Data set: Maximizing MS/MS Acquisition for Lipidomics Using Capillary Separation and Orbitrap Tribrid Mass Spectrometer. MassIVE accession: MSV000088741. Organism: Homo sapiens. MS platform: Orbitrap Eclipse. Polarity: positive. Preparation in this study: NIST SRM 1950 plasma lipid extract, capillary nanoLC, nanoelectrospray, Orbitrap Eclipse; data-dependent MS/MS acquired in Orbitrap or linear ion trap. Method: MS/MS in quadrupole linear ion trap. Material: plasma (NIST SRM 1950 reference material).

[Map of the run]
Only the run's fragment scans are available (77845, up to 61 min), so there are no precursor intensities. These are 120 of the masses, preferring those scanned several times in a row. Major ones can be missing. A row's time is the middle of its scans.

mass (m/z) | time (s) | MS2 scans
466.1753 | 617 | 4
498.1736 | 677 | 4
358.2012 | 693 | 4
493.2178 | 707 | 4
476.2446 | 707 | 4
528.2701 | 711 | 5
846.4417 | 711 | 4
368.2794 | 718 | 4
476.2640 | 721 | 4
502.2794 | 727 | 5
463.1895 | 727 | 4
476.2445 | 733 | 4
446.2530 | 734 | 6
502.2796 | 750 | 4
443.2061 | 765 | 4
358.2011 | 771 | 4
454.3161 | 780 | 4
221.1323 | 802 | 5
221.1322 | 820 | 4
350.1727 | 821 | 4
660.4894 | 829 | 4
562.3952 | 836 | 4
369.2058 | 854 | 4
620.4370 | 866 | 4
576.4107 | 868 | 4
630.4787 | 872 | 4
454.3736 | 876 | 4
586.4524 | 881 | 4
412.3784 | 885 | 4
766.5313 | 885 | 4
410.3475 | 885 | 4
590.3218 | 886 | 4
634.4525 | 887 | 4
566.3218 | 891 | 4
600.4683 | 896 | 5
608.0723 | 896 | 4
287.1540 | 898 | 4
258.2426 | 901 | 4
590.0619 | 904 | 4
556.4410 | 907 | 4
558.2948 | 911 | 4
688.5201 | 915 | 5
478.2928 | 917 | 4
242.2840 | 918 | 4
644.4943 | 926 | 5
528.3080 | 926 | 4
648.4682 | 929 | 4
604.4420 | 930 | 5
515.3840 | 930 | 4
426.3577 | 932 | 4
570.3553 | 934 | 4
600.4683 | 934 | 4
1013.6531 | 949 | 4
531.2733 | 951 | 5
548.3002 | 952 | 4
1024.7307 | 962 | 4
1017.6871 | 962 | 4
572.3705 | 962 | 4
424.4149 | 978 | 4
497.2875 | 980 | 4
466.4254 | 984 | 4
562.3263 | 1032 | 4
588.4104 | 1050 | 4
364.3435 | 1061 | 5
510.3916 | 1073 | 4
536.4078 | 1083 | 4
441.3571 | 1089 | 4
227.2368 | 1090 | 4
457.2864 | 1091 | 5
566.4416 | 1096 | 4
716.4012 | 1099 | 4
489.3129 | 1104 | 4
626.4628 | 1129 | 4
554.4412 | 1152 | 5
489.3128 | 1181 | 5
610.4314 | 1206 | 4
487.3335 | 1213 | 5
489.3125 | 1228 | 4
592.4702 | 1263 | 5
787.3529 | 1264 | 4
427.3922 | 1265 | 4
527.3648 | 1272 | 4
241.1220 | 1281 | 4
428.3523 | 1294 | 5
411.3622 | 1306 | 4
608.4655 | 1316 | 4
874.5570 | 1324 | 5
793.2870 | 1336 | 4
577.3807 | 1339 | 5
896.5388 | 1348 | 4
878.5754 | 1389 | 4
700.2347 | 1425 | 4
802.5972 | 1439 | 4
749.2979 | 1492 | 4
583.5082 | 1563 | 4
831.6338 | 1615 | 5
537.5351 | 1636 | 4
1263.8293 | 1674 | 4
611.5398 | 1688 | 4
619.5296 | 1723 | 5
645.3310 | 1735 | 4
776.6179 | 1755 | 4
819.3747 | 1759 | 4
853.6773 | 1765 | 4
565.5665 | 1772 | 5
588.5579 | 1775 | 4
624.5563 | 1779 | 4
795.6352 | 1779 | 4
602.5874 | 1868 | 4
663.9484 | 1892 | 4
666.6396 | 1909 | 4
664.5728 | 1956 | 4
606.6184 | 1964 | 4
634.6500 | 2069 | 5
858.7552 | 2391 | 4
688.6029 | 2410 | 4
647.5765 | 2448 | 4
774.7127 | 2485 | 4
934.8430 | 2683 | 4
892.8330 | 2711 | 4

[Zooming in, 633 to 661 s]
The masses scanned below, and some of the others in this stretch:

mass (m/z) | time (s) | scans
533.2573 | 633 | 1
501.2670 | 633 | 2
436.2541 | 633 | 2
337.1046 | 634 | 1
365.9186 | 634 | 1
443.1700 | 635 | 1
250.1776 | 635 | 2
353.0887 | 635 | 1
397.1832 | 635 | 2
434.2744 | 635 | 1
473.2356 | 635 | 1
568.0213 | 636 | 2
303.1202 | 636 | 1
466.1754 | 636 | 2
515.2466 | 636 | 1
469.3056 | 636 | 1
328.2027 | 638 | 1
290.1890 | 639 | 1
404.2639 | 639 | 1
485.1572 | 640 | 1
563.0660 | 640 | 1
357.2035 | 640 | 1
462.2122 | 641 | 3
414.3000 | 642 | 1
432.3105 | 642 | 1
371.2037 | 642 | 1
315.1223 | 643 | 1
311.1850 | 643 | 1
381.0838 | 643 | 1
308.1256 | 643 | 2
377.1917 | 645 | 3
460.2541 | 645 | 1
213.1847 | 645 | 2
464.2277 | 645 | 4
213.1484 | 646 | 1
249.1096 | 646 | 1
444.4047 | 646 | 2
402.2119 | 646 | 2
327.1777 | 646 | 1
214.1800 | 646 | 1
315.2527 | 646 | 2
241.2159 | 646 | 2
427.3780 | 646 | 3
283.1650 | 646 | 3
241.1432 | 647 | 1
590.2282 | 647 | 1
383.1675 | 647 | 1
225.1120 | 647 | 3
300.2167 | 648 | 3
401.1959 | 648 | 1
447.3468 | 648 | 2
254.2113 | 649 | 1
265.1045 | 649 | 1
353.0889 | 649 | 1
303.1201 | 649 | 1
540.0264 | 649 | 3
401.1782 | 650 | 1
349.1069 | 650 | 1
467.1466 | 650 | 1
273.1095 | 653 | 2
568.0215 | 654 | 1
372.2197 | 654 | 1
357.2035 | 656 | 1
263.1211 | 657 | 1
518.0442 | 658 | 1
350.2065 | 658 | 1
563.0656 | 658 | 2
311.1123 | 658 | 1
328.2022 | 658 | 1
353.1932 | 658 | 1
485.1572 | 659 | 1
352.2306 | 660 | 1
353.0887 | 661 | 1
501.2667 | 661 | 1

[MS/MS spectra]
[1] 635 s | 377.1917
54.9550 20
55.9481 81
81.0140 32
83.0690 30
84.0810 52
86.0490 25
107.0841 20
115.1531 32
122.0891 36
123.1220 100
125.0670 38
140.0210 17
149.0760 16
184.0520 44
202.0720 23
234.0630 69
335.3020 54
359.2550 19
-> Not annotated.

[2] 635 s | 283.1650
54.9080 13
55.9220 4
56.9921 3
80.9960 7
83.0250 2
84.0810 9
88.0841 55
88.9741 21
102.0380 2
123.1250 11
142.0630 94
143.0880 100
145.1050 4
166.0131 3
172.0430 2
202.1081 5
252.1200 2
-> Best ion formula, uncertain: C14H23N2O4+. A better scan would help confirm this. Much of the strong signal is not assigned to this ion.

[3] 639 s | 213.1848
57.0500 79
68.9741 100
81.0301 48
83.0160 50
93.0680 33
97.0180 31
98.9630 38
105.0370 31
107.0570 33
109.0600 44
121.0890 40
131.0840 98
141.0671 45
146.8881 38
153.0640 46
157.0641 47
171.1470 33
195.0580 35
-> Best ion formula, uncertain: C13H25O2+. Much of the strong signal is not assigned to this ion.

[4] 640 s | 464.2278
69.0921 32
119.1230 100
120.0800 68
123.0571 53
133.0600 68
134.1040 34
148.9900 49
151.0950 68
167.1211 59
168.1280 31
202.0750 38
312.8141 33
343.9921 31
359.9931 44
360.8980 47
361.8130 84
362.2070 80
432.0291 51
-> Unknown.

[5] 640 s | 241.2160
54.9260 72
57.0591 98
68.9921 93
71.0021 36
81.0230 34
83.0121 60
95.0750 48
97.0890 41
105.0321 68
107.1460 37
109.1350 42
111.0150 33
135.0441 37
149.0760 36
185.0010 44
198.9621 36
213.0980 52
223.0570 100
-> Best ion formula, uncertain: C15H29O2+.

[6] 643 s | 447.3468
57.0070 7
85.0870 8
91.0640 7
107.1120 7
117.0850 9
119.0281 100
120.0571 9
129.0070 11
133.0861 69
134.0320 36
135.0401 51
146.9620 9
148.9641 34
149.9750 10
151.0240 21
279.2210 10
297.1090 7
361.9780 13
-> Ion C28H47O4+, likely [M+H]+ of C28H46O4; structure open. Much of the strong signal is not assigned to this ion.

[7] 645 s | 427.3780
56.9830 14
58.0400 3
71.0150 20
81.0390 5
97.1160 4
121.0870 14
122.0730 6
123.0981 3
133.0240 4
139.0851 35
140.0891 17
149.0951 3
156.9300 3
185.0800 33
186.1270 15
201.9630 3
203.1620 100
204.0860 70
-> Best ion formula, uncertain: C26H51O4+. A better scan would help confirm this. Much of the strong signal is not assigned to this ion.

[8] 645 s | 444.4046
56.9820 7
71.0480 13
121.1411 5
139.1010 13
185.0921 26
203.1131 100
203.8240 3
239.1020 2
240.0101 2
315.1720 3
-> Best ion formula, uncertain: C26H54NO4+. A better scan would help confirm this. Much of the strong signal is not assigned to this ion.

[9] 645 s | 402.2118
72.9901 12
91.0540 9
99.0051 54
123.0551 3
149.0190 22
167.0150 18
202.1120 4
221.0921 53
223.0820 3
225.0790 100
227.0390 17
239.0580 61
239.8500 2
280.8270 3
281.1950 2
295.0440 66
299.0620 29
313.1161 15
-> Reads as siloxane background ion. A better scan would help confirm this. (p = 0.93)

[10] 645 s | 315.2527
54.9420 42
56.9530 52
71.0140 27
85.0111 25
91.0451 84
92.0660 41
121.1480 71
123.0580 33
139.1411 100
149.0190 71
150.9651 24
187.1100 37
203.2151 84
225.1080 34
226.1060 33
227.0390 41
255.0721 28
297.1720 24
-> Best ion formula, uncertain: C18H35O4+. This spectrum alone may not be enough to confirm it. Much of the strong signal is not assigned to this ion.

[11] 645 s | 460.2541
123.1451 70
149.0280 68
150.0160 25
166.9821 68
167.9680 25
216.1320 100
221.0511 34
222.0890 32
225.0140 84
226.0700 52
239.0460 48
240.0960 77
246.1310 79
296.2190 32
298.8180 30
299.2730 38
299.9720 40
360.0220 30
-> No annotation.

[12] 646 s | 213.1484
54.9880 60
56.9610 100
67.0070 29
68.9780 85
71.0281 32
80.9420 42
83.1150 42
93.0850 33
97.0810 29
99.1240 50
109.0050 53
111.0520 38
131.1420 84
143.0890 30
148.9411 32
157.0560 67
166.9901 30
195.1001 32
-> Best ion formula, uncertain: C12H21O3+. Much of the strong signal is not assigned to this ion.

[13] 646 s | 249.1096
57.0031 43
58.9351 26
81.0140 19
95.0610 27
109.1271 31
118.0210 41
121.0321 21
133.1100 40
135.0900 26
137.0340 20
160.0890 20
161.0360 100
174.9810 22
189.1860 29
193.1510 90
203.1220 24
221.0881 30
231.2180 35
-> Best ion formula, uncertain: C12H18NaO4+. Much of the strong signal is not assigned to this ion.

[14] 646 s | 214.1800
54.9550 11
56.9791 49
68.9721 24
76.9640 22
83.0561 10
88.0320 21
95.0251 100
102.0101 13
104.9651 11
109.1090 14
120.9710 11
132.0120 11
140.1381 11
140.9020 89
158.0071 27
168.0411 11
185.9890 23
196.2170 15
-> Best ion formula, uncertain: C12H24NO2+. Much of the strong signal is not assigned to this ion.

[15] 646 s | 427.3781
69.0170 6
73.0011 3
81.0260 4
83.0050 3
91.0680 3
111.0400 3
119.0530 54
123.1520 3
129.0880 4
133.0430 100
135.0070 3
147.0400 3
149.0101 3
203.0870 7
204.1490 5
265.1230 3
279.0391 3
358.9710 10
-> Ion formula C26H51O4+; adduct and structure open. A better scan would help confirm this. Much of the strong signal is not assigned to this ion.

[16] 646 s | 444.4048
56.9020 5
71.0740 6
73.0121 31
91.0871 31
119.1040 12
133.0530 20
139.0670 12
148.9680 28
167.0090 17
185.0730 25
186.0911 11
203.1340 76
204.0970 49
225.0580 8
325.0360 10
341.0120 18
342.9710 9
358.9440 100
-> Ion formula C26H54NO4+; adduct and structure open. A better scan would help confirm this. Much of the strong signal is not assigned to this ion.

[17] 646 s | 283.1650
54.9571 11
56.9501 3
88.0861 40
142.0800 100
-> Best ion formula, uncertain: C14H23N2O4+. A better scan would help confirm this. Much of the strong signal is not assigned to this ion.

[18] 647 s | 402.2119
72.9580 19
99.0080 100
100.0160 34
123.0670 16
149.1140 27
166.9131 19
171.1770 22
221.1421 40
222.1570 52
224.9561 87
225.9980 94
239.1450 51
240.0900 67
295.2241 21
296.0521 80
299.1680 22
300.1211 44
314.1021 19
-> Reads as siloxane background ion. A better scan would help confirm this. (p = 0.93)

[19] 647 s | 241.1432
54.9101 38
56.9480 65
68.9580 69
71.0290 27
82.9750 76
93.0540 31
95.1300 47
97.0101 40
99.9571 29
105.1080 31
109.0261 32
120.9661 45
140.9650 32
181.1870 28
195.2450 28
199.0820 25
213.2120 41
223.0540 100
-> No annotation.

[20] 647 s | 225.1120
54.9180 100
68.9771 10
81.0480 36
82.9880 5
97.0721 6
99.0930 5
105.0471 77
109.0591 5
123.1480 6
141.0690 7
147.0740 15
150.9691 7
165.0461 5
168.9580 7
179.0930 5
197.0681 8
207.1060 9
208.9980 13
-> Ion formula C12H17O4+; adduct and structure open. A better scan would help confirm this.

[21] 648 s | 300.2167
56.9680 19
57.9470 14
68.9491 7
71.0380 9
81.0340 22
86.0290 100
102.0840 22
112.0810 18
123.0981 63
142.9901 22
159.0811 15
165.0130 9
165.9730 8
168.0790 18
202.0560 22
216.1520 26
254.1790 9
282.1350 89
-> Best ion formula, uncertain: C16H30NO4+. A better scan would help confirm this. Much of the strong signal is not assigned to this ion.

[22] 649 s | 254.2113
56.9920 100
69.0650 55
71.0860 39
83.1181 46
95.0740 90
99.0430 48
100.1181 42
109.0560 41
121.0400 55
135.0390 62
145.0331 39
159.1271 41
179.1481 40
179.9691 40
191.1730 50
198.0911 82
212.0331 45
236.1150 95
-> Best ion formula, uncertain: C15H28NO2+.

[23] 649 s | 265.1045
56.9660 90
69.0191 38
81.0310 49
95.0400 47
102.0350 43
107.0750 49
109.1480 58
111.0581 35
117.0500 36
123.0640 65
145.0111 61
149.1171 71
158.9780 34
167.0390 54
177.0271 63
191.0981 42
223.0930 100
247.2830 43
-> Neutral losses: C2H2O to 223.0930.

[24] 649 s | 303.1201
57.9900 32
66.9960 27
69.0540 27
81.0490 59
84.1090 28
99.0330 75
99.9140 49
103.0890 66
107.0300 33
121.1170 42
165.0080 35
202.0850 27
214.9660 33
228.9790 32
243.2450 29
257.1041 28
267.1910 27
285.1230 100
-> Best ion formula, uncertain: C15H20NaO5+.

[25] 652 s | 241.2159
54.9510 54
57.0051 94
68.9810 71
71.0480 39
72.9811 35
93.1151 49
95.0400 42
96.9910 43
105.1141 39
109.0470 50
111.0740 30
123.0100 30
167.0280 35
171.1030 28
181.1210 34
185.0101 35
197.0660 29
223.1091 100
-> No annotation.

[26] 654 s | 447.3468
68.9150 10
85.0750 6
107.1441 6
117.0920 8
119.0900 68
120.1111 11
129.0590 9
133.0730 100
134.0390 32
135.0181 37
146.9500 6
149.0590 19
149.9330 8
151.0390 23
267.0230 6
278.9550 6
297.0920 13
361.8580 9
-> Best ion formula, uncertain: C28H47O4+. Much of the strong signal is not assigned to this ion.

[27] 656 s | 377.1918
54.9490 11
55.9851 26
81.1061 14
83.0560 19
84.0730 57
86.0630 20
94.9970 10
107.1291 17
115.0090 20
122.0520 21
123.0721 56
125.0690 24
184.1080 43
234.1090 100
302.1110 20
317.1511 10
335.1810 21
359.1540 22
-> Neutral losses: C2H2O to 335.1810.

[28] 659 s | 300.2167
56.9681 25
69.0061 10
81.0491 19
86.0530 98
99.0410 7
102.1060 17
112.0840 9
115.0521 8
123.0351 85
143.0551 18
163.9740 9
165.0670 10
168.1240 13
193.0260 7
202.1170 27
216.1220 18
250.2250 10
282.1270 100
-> Best ion formula, uncertain: C16H30NO4+. A better scan would help confirm this. Much of the strong signal is not assigned to this ion.

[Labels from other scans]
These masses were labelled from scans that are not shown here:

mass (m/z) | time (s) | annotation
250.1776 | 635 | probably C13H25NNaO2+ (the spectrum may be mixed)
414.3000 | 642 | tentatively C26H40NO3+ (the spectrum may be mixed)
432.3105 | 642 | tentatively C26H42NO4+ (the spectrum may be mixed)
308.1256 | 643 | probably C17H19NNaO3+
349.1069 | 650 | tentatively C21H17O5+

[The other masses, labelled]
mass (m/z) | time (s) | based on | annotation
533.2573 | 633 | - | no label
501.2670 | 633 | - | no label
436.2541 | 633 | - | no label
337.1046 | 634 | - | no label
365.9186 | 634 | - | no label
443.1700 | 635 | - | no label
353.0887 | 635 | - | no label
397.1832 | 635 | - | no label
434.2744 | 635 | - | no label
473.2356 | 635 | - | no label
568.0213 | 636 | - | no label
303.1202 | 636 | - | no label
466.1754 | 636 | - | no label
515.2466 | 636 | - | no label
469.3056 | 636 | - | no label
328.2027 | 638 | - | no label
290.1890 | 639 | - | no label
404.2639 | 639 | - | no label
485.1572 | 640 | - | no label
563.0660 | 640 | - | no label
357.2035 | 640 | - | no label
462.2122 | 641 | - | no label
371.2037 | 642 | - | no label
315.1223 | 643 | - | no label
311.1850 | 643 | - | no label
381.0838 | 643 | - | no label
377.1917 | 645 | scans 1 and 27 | no label
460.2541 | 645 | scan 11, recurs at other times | no label (perhaps background, or a peak's tail)
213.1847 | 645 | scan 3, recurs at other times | tentatively C13H25O2+ (the spectrum may be mixed) (perhaps background, or a peak's tail)
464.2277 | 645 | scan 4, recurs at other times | no label (perhaps background, or a peak's tail)
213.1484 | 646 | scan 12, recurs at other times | tentatively C12H21O3+ (the spectrum may be mixed) (perhaps background, or a peak's tail)
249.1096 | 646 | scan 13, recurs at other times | tentatively C12H18NaO4+ (the spectrum may be mixed) (perhaps background, or a peak's tail)
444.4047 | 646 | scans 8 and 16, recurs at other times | tentatively C26H54NO4+ (the spectrum may be mixed) (perhaps background, or a peak's tail)
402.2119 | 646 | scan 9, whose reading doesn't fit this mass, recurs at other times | no label (perhaps background, or a peak's tail)
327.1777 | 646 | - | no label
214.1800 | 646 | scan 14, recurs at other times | tentatively C12H24NO2+ (the spectrum may be mixed) (perhaps background, or a peak's tail)
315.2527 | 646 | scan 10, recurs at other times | tentatively C18H35O4+ (the spectrum may be mixed) (perhaps background, or a peak's tail)
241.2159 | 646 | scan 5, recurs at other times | tentatively C15H29O2+ (perhaps background, or a peak's tail)
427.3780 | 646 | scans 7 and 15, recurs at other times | tentatively C26H51O4+ (the spectrum may be mixed) (perhaps background, or a peak's tail)
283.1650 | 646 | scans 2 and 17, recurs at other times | tentatively C14H23N2O4+ (the spectrum may be mixed) (perhaps background, or a peak's tail)
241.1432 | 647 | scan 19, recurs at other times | no label (perhaps background, or a peak's tail)
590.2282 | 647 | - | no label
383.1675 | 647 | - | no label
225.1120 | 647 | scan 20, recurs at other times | probably C12H17O4+ (perhaps background, or a peak's tail)
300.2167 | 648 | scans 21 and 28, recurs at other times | tentatively C16H30NO4+ (the spectrum may be mixed) (perhaps background, or a peak's tail)
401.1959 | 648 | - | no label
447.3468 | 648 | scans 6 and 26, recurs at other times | probably C28H46O4 [M+H]+ (the spectrum may be mixed) (perhaps background, or a peak's tail)
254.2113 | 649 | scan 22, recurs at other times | tentatively C15H28NO2+ (perhaps background, or a peak's tail)
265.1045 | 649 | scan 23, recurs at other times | no label (perhaps background, or a peak's tail)
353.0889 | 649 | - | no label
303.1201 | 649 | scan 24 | tentatively C15H20NaO5+
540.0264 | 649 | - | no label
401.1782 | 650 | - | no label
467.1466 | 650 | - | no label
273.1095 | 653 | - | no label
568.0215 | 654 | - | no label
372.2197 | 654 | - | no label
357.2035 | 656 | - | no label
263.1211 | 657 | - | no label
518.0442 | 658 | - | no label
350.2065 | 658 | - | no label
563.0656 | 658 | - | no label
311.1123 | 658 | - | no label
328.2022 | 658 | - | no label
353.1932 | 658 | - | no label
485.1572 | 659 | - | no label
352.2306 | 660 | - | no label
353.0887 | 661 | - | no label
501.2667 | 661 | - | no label